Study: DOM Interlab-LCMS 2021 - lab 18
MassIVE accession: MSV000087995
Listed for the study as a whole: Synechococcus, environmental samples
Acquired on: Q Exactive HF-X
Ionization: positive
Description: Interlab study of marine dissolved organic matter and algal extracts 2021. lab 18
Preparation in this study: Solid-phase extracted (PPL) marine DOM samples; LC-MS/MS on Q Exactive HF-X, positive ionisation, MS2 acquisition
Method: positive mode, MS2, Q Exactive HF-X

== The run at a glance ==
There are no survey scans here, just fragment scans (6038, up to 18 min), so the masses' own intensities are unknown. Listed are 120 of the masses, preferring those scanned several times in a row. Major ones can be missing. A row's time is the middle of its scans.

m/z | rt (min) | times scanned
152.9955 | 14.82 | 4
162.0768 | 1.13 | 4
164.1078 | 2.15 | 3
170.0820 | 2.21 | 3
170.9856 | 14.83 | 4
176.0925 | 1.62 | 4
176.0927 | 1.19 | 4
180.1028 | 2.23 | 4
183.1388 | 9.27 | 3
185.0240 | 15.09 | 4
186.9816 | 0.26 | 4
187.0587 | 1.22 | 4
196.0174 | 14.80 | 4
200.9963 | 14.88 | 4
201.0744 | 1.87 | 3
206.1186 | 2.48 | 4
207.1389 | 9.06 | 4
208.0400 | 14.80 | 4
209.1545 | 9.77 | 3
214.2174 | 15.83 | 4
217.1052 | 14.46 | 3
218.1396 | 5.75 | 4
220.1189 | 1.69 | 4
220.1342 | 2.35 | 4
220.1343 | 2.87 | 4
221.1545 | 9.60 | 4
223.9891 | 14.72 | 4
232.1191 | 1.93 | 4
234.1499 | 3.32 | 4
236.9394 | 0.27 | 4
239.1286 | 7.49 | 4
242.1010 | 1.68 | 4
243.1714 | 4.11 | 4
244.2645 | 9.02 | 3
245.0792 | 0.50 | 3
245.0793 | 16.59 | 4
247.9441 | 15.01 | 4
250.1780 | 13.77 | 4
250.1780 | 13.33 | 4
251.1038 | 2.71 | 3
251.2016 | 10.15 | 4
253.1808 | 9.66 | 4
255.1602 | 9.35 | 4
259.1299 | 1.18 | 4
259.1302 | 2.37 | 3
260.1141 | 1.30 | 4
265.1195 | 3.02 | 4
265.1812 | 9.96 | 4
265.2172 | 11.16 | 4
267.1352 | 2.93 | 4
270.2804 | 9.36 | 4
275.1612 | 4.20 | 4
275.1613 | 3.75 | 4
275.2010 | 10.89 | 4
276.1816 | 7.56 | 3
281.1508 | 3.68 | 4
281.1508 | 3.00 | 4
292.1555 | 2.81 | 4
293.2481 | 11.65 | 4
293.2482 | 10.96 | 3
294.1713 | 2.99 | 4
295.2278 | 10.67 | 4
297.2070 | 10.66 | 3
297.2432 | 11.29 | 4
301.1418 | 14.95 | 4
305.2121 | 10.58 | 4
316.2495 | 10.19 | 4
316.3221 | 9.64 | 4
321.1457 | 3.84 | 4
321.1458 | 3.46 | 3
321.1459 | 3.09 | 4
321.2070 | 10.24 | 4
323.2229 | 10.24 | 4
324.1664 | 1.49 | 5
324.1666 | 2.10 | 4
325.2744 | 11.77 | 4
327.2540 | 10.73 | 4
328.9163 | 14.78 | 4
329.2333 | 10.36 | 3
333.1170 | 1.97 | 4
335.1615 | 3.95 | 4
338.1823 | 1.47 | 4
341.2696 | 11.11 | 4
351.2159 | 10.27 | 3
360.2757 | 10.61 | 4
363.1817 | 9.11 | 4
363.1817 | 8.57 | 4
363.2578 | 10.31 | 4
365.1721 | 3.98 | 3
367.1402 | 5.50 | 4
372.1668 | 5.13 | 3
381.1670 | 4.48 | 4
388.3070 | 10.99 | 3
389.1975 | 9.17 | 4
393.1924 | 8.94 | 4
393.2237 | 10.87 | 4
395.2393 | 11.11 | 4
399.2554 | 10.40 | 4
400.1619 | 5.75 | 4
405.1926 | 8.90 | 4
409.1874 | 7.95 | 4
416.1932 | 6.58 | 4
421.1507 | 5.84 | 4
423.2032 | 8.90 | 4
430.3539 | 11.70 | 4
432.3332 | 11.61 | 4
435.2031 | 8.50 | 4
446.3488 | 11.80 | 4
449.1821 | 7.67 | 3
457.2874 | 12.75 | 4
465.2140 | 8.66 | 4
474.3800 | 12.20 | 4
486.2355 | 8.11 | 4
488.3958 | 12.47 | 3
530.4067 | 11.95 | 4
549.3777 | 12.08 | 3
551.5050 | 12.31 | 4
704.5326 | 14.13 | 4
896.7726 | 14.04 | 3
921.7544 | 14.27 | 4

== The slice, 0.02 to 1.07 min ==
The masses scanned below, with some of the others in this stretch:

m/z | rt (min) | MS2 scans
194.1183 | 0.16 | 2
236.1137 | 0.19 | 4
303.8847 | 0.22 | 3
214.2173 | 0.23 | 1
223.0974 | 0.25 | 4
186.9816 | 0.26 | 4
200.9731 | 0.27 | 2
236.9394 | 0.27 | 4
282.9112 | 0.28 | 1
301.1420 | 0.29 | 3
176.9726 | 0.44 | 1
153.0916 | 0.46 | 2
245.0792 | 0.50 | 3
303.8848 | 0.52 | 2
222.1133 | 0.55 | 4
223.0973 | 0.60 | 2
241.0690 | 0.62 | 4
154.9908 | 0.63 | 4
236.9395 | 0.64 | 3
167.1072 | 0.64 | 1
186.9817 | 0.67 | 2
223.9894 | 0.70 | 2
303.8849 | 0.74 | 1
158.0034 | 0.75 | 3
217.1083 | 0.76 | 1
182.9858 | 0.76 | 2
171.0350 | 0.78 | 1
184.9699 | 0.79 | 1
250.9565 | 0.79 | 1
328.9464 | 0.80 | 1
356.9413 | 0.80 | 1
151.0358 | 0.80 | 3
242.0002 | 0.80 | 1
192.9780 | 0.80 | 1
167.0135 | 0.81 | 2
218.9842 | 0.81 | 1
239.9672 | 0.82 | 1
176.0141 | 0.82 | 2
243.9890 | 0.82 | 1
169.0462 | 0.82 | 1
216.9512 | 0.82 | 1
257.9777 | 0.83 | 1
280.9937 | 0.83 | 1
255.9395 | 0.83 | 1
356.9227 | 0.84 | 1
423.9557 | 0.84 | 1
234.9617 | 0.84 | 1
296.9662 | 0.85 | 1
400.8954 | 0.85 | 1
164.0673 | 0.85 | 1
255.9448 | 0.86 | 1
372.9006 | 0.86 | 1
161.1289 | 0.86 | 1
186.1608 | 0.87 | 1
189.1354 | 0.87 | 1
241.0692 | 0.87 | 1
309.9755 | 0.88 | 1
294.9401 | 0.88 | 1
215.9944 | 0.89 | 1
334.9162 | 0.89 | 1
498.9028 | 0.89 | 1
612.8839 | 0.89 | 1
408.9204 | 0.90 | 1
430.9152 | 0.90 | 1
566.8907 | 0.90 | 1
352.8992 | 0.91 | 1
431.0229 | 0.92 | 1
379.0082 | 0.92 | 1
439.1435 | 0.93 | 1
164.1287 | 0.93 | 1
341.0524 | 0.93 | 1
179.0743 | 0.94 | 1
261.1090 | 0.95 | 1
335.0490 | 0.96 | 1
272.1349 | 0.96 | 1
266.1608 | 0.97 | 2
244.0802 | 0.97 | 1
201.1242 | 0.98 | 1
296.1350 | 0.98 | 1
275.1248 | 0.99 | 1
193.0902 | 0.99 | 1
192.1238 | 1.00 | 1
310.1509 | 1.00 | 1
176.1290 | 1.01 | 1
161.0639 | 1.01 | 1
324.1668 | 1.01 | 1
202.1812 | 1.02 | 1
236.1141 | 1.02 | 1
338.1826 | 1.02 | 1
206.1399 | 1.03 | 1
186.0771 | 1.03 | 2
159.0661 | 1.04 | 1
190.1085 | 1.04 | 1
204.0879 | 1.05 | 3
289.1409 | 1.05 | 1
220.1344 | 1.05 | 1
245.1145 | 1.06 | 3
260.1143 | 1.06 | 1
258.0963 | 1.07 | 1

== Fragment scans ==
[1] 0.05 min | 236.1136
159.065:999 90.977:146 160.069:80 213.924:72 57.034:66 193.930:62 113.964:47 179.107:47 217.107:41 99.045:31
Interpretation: Tentatively triacetin, CC(=O)OCC(COC(C)=O)OC(C)=O or a related isomer (C9H14O6, [M+NH4]+).
Annotated peaks: m/z 159.065 C7H11O4+ (C2H7NO2 lost) | m/z 57.034 C3H5O+
Structure candidates for C9H14O6 [M+NH4]+, most likely first: triacetin, CC(=O)OCC(COC(C)=O)OC(C)=O: 46% | other: 54%

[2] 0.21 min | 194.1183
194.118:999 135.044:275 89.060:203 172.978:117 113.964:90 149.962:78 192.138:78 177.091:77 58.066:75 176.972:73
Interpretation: C11H16NO2+; most likely C11H15NO2 as [M+H]+. No structure assigned.
Annotated peaks: m/z 194.118 precursor | m/z 177.091 C11H13O2+ (NH3 lost) | m/z 135.044 C8H7O2+ (C3H9N lost) | m/z 58.066 C3H8N+
Structure candidates for C11H15NO2 [M+H]+, most likely first: 3,4-Methylenedioxy-N-methylamphetamine (MDMA), CNC(C)Cc1ccc2c(c1)OCO2: 24% | 1,3-Benzodioxolylbutanamine, CCC(N)Cc1ccc2c(c1)OCO2: 9% | 3-(1,3-benzodioxol-5-yl)butan-2-amine, CC(N)C(C)c1ccc2c(c1)OCO2: 3% | other: 64%

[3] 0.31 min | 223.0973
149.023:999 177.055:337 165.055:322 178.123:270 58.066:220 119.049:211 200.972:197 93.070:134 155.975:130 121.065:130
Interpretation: C12H15O4+; most likely C12H14O4 as [M+H]+. No structure assigned.
Annotated peaks: m/z 177.055 C10H9O3+ (C2H6O lost) | m/z 165.055 C9H9O3+ (C3H6O lost) | m/z 149.023 C8H5O3+ (C4H10O lost) | m/z 121.065 C8H9O+ | m/z 119.049 C8H7O+ | m/z 93.070 C7H9+

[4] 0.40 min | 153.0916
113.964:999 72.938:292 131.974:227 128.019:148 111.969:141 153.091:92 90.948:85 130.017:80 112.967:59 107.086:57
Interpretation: C9H13O2+; most likely C9H12O2 as [M+H]+. No structure assigned. Much of the strong signal is not assigned to this ion.

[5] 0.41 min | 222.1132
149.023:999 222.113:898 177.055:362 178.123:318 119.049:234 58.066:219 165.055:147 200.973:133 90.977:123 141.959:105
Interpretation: Ion formula C12H16NO3+; adduct and structure open.
Annotated peaks: m/z 222.113 precursor | m/z 178.123 C11H16NO+ (CO2 lost) | m/z 177.055 C10H9O3+ (C2H7N lost) | m/z 165.055 C9H9O3+ (C3H7N lost) | m/z 149.023 C8H5O3+ (C4H11N lost) | m/z 119.049 C8H7O+ | m/z 58.066 C3H8N+
Structure candidates for C12H16NO3 [M]+, most likely first: C[N+](C)(C)CC(=O)c1ccc(C(=O)O)cc1 (in silico): 10% | [2-(1,3-benzodioxol-5-yl)-2-oxoethyl]-trimethylazanium, C[N+](C)(C)CC(=O)c1ccc2c(c1)OCO2: 3% | other: 87%

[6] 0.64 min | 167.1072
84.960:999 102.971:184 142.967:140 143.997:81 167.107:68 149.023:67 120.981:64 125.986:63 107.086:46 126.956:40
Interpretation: Ion formula probably C10H15O2+. Much of the strong signal is not assigned to this ion.

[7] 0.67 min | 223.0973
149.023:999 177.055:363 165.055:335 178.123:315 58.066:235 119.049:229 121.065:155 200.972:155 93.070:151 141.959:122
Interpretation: C12H15O4+; most likely C12H14O4 as [M+H]+. No structure assigned.
Annotated peaks: m/z 177.055 C10H9O3+ (C2H6O lost) | m/z 165.055 C9H9O3+ (C3H6O lost) | m/z 149.023 C8H5O3+ (C4H10O lost) | m/z 121.065 C8H9O+ | m/z 119.049 C8H7O+ | m/z 93.070 C7H9+

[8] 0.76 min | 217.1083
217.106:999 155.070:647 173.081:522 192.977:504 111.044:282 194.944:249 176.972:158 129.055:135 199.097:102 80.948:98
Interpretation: C10H17O5+; most likely C10H16O5 as [M+H]+. No structure assigned.
Annotated peaks: m/z 217.106 precursor | m/z 199.097 C10H15O4+ (H2O lost) | m/z 173.081 C8H13O4+ (C2H4O lost) | m/z 155.070 C8H11O3+ (C2H6O2 lost) | m/z 129.055 C6H9O3+ (C4H8O2 lost) | m/z 111.044 C6H7O2+
Structure candidates, most likely first: Lactone G (AA-DEG), O=C1CCCCC(=O)OCCOCCO1 as [M+H]+: 10% | bis(2-hydroxyethyl) hexanedioate, O=C(CCCCC(=O)OCCO)OCCO as [M+H-H2O]+: 5% | other: 85%

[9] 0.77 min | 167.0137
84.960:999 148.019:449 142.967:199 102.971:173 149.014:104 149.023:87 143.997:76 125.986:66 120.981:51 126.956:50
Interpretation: Reads as inorganic or metal-containing ion. This scan alone may not settle the call.

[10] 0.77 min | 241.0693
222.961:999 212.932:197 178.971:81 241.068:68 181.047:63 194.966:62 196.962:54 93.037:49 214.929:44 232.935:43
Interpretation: Ion formula C9H14NaO6+; adduct and structure open. This scan alone may not settle the call. Much of the strong signal is not assigned to this ion.

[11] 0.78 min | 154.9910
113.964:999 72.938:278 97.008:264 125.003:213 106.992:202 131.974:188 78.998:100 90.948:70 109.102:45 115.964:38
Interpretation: Probably not a sample metabolite as such: iron adduct ion, FeC4H7N2O+.

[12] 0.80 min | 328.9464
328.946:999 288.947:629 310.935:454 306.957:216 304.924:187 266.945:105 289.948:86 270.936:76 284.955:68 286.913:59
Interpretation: Reads as inorganic or metal-containing ion.

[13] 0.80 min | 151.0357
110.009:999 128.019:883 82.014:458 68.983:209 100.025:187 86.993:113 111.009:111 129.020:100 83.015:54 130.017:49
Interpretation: Probably not a sample metabolite as such: magnesium adduct ion, MgC5H7N2O2+. This scan alone may not settle the call.

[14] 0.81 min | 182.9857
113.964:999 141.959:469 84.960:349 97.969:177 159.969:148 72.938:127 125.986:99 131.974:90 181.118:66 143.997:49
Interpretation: Reads as inorganic or metal-containing ion.

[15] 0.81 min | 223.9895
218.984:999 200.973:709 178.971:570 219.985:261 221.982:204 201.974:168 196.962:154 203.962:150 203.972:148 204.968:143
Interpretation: Reads as inorganic or metal-containing ion.

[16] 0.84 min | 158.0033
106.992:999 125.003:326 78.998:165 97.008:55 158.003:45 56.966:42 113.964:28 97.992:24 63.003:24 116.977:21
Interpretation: Reads as inorganic or metal-containing ion. This scan alone may not settle the call.

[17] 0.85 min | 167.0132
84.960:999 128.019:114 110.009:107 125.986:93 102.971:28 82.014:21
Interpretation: Reads as inorganic or metal-containing ion.

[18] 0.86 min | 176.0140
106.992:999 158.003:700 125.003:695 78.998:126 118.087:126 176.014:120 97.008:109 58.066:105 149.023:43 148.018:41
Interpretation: Losses from the precursor: H2O to 158.003.

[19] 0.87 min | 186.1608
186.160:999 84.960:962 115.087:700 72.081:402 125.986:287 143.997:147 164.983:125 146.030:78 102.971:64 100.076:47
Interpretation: Low-mass fragments fit 115.087 C5H11N2O+, 72.081 C4H10N+.

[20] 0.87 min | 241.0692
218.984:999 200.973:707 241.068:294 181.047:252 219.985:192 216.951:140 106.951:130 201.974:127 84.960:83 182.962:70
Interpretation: Ion formula C9H14NaO6+; adduct and structure open. This scan alone may not settle the call. Much of the strong signal is not assigned to this ion.

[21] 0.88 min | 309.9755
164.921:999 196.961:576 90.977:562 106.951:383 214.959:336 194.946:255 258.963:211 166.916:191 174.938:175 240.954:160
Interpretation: Reads as inorganic or metal-containing ion.

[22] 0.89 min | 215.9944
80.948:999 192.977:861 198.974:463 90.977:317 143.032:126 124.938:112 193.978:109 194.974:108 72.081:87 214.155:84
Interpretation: No confident match or formula.

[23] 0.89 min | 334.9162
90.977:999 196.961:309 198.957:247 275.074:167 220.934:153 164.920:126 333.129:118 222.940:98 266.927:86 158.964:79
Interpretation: Reads as inorganic or metal-containing ion.

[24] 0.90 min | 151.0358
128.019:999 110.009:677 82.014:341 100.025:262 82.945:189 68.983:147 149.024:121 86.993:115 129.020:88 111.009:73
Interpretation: Probably not a sample metabolite as such: magnesium adduct ion, MgC5H7N2O2+.

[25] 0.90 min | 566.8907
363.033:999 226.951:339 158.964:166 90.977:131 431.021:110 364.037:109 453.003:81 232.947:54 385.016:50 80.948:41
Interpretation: Reads as salt cluster ion. This scan alone may not settle the call.

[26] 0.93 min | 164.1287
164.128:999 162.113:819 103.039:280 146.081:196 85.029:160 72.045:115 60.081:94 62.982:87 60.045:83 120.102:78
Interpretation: C7H18NO3+; most likely C7H17NO3 as [M+H]+. No structure assigned.

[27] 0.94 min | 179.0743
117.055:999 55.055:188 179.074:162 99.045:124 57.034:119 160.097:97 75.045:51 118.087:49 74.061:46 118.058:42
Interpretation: Level 2: C7H14O3S | [M+H]+ | C[S+](C)CCC(O)CC(=O)[O-].
Annotated peaks: m/z 179.074 precursor | m/z 117.055 C5H9O3+ (C2H6S lost) | m/z 99.045 C5H7O2+ | m/z 75.045 C3H7O2+ | m/z 57.034 C3H5O+ | m/z 55.055 C4H7+

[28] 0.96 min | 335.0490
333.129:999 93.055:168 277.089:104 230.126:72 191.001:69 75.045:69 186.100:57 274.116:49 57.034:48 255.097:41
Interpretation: Low-mass fragments fit 93.055 C3H9O3+, 75.045 C3H7O2+.

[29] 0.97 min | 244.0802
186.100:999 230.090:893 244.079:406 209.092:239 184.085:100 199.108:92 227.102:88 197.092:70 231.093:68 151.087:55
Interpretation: Ion formula C8H15NNaO6+; adduct and structure open. Another ion of the same compound would help confirm this. Much of the strong signal is not assigned to this ion.

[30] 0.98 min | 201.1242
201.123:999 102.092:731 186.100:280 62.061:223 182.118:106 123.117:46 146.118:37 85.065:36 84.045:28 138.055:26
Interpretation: Ion formula C9H17N2O3+; adduct and structure open.
Annotated peaks: m/z 201.123 precursor | m/z 146.118 C7H16NO2+ (C2HNO lost) | m/z 102.092 C5H12NO+ (C4H5NO2 lost) | m/z 85.065 C5H9O+ | m/z 62.061 C2H8NO+

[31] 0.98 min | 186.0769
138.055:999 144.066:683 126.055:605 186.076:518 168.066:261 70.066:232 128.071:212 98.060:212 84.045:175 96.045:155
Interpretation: Ion formula C8H12NO4+; adduct and structure open. May be an in-source fragment.
Annotated peaks: m/z 186.076 precursor | m/z 168.066 C8H10NO3+ (H2O lost) | m/z 144.066 C6H10NO3+ (C2H2O lost) | m/z 138.055 C7H8NO2+ (CH4O2 lost) | m/z 128.071 C6H10NO2+ (C2H2O2 lost) | m/z 126.055 C6H8NO2+ (C2H4O2 lost) | m/z 98.060 C5H8NO+ (C3H4O3 lost) | m/z 96.045 C5H6NO+ (C3H6O3 lost) | m/z 84.045 C4H6NO+ | m/z 70.066 C4H8N+

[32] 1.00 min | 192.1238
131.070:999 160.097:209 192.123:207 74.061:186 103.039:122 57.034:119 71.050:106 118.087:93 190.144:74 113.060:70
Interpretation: Ion formula C8H18NO4+; adduct and structure open.
Annotated peaks: m/z 192.123 precursor | m/z 160.097 C7H14NO3+ (CH4O lost) | m/z 131.070 C6H11O3+ (C2H7NO lost) | m/z 118.087 C5H12NO2+ (C3H6O2 lost) | m/z 113.060 C6H9O2+ | m/z 103.039 C4H7O3+ (C4H11NO lost) | m/z 74.061 C3H8NO+ | m/z 71.050 C4H7O+ | m/z 57.034 C3H5O+

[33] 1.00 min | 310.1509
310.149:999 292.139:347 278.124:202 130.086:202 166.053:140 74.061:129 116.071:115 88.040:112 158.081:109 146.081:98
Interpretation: Ion formula probably C12H24NO8+.
Annotated peaks: m/z 310.149 precursor | m/z 292.139 C12H22NO7+ (H2O lost) | m/z 278.124 C11H20NO7+ (CH4O lost) | m/z 158.081 C7H12NO3+ | m/z 146.081 C6H12NO3+ | m/z 130.086 C6H12NO2+ | m/z 116.071 C5H10NO2+ | m/z 88.040 C3H6NO2+ | m/z 74.061 C3H8NO+
Structure candidates for C12H23NO8 [M+H]+, most likely first: OCC1CNCC(OC2OC(CO)C(O)C(O)C2O)C1O: 4% | OCC1CNCC(O)C1OC1OC(CO)C(O)C(O)C1O: 4% | OCC1NCCC(OC2OC(CO)C(O)C(O)C2O)C1O: 4% | OCC1NCCC(O)C1OC1OC(CO)C(O)C(O)C1O: 4% | other: 84%

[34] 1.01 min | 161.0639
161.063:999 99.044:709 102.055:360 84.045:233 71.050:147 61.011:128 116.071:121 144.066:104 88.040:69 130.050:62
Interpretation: Ion formula probably C7H13O2S+.
Annotated peaks: m/z 161.063 precursor | m/z 99.044 C5H7O2+ (C2H6S lost) | m/z 71.050 C4H7O+ (C3H6OS lost) | m/z 61.011 C2H5S+

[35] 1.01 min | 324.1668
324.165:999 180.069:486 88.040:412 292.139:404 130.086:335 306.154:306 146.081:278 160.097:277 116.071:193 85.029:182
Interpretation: C13H26NO8+; most likely C13H25NO8 as [M+H]+. No structure assigned.
Annotated peaks: m/z 324.165 precursor | m/z 306.154 C13H24NO7+ (H2O lost) | m/z 292.139 C12H22NO7+ (CH4O lost) | m/z 160.097 C7H14NO3+ | m/z 146.081 C6H12NO3+ | m/z 130.086 C6H12NO2+ | m/z 116.071 C5H10NO2+ | m/z 88.040 C3H6NO2+ | m/z 85.029 C4H5O2+

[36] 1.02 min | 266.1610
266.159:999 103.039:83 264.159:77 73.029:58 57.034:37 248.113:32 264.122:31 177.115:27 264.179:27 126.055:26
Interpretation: Ion formula probably C11H24NO6+.
Annotated peaks: m/z 266.159 precursor | m/z 177.115 C11H15NO+• | m/z 126.055 C6H8NO2+ | m/z 103.039 C4H7O3+ | m/z 73.029 C3H5O2+ | m/z 57.034 C3H5O+
Structure candidates for C11H24NO6 [M]+, most likely first: C[N+](C)(C)CCOC1OC(CO)C(O)C(O)C1O: 26% | C[N+](C)(C)CCOCC1OC(O)C(O)C(O)C1O: 4% | other: 70%

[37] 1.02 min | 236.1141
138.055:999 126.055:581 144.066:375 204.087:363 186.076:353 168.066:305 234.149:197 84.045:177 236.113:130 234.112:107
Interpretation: [M+H]+ of C9H17NO6; probably Methyl 2-acetamido-2-deoxy-glucopyranoside, COC1OC(CO)C(O)C(O)C1NC(C)=O or a near isomer.
Annotated peaks: m/z 236.113 precursor | m/z 204.087 C8H14NO5+ (CH4O lost) | m/z 186.076 C8H12NO4+ | m/z 168.066 C8H10NO3+ | m/z 144.066 C6H10NO3+ (C3H8O3 lost) | m/z 138.055 C7H8NO2+ | m/z 126.055 C6H8NO2+ | m/z 84.045 C4H6NO+

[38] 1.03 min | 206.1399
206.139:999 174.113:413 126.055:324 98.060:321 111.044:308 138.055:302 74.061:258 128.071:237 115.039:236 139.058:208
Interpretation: C9H20NO4+; most likely C9H19NO4 as [M+H]+. No structure assigned.
Annotated peaks: m/z 206.139 precursor | m/z 174.113 C8H16NO3+ (CH4O lost) | m/z 128.071 C6H10NO2+ | m/z 126.055 C6H8NO2+ | m/z 111.044 C6H7O2+ | m/z 98.060 C5H8NO+ | m/z 74.061 C3H8NO+

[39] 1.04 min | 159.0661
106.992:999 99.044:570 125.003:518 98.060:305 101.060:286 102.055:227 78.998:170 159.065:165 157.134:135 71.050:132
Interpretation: Ion formula probably C7H11O4+. Much of the strong signal is not assigned to this ion.

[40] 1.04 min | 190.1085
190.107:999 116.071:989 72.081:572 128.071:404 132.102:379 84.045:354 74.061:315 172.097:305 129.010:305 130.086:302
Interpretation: Ion formula C8H16NO4+; adduct and structure open.
Annotated peaks: m/z 190.107 precursor | m/z 172.097 C8H14NO3+ (H2O lost) | m/z 132.102 C6H14NO2+ (C2H2O2 lost) | m/z 130.086 C6H12NO2+ (C2H4O2 lost) | m/z 128.071 C6H10NO2+ (C2H6O2 lost) | m/z 116.071 C5H10NO2+ (C3H6O2 lost) | m/z 84.045 C4H6NO+ | m/z 74.061 C3H8NO+ | m/z 72.081 C4H10N+

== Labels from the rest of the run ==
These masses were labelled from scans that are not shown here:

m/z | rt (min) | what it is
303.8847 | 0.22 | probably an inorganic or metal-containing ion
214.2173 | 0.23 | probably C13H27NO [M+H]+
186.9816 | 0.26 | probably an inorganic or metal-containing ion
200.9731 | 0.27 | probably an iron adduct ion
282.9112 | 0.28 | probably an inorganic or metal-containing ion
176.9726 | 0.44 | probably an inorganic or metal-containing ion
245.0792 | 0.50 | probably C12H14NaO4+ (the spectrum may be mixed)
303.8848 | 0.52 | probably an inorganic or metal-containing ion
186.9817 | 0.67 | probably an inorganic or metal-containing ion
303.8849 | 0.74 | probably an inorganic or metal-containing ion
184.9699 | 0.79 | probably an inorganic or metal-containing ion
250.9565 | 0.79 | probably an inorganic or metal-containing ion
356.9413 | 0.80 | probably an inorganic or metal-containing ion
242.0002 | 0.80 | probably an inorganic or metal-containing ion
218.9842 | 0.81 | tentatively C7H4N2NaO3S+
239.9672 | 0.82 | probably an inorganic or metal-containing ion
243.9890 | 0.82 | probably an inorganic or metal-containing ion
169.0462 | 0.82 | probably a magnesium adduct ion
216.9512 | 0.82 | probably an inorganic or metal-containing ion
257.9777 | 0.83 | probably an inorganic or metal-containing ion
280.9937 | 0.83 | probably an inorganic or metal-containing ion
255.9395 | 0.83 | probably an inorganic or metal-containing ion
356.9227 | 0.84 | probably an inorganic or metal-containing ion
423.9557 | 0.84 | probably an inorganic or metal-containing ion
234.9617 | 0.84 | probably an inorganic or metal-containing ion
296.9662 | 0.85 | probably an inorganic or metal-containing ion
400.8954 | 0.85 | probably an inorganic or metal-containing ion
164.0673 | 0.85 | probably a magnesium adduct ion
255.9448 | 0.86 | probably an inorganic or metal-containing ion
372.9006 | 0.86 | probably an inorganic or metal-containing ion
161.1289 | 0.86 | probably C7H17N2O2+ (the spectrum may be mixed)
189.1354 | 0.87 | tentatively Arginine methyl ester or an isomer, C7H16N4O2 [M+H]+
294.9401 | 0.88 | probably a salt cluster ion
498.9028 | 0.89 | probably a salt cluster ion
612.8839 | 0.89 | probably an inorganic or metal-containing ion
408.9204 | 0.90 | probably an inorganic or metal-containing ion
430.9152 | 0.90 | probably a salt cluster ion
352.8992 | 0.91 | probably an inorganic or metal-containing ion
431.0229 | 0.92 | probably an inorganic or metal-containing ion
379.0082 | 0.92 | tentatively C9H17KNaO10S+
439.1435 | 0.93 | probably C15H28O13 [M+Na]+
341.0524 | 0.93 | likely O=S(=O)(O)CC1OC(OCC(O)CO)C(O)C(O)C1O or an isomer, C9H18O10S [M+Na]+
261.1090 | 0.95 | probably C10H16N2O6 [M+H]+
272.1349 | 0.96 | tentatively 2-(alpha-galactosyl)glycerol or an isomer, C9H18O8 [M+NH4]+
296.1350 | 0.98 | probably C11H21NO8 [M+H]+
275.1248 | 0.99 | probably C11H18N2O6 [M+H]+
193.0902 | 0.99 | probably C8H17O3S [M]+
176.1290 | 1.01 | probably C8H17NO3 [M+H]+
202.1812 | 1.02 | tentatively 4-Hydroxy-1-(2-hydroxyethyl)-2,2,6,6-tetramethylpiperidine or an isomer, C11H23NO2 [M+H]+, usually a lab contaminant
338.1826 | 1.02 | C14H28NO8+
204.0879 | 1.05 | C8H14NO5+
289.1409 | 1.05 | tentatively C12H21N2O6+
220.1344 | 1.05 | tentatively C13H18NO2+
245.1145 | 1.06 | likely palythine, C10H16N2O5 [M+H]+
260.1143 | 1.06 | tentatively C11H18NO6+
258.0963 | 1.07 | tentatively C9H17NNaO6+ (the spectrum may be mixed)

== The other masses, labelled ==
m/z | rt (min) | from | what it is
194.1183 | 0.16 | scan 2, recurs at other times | probably C11H15NO2 [M+H]+ (perhaps background, or a peak's tail)
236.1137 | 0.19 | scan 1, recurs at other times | tentatively triacetin or an isomer, C9H14O6 [M+NH4]+ (perhaps background, or a peak's tail)
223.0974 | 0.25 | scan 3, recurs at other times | probably C12H14O4 [M+H]+ (perhaps background, or a peak's tail)
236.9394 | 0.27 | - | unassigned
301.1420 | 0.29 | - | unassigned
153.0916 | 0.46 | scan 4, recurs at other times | probably C9H12O2 [M+H]+ (the spectrum may be mixed) (perhaps background, or a peak's tail)
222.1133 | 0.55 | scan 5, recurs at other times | C12H16NO3+ (perhaps background, or a peak's tail)
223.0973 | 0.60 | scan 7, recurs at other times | probably C12H14O4 [M+H]+ (perhaps background, or a peak's tail)
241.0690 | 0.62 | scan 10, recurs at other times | probably C9H14NaO6+ (the spectrum may be mixed) (perhaps background, or a peak's tail)
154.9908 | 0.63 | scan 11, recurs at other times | probably an iron adduct ion (perhaps background, or a peak's tail)
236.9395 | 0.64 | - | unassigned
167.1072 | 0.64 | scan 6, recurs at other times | tentatively C10H15O2+ (the spectrum may be mixed) (perhaps background, or a peak's tail)
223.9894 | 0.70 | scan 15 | probably an inorganic or metal-containing ion
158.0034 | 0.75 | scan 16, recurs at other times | probably an inorganic or metal-containing ion (perhaps background, or a peak's tail)
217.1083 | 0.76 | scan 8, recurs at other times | probably C10H16O5 [M+H]+ (perhaps background, or a peak's tail)
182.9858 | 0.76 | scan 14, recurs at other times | probably an inorganic or metal-containing ion (perhaps background, or a peak's tail)
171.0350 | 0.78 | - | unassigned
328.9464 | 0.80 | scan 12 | probably an inorganic or metal-containing ion
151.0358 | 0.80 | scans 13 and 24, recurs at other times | probably a magnesium adduct ion (perhaps background, or a peak's tail)
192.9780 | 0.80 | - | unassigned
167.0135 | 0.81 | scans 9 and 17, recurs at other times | probably an inorganic or metal-containing ion (perhaps background, or a peak's tail)
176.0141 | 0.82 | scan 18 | unassigned
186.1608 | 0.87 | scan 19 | unassigned
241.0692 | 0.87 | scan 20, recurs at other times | probably C9H14NaO6+ (the spectrum may be mixed) (perhaps background, or a peak's tail)
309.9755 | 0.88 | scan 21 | probably an inorganic or metal-containing ion
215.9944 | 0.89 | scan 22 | unassigned
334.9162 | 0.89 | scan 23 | probably an inorganic or metal-containing ion
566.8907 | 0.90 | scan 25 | probably a salt cluster ion
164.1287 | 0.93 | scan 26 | probably C7H17NO3 [M+H]+
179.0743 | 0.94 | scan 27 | putatively C[S+](C)CCC(O)CC(=O)[O-], C7H14O3S [M+H]+
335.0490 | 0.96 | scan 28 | unassigned
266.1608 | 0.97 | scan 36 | tentatively C11H24NO6+
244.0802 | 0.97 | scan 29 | probably C8H15NNaO6+ (the spectrum may be mixed)
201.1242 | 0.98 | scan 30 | C9H17N2O3+
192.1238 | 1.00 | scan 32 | C8H18NO4+
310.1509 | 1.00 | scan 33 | tentatively C12H24NO8+
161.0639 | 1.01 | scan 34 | tentatively C7H13O2S+
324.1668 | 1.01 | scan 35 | probably C13H25NO8 [M+H]+
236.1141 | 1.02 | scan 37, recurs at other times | likely Methyl 2-acetamido-2-deoxy-glucopyranoside or an isomer, C9H17NO6 [M+H]+ (perhaps background, or a peak's tail)
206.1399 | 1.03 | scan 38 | probably C9H19NO4 [M+H]+
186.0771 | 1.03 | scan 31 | C8H12NO4+
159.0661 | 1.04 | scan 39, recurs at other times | tentatively C7H11O4+ (the spectrum may be mixed) (perhaps background, or a peak's tail)
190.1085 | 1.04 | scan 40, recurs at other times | C8H16NO4+ (perhaps background, or a peak's tail)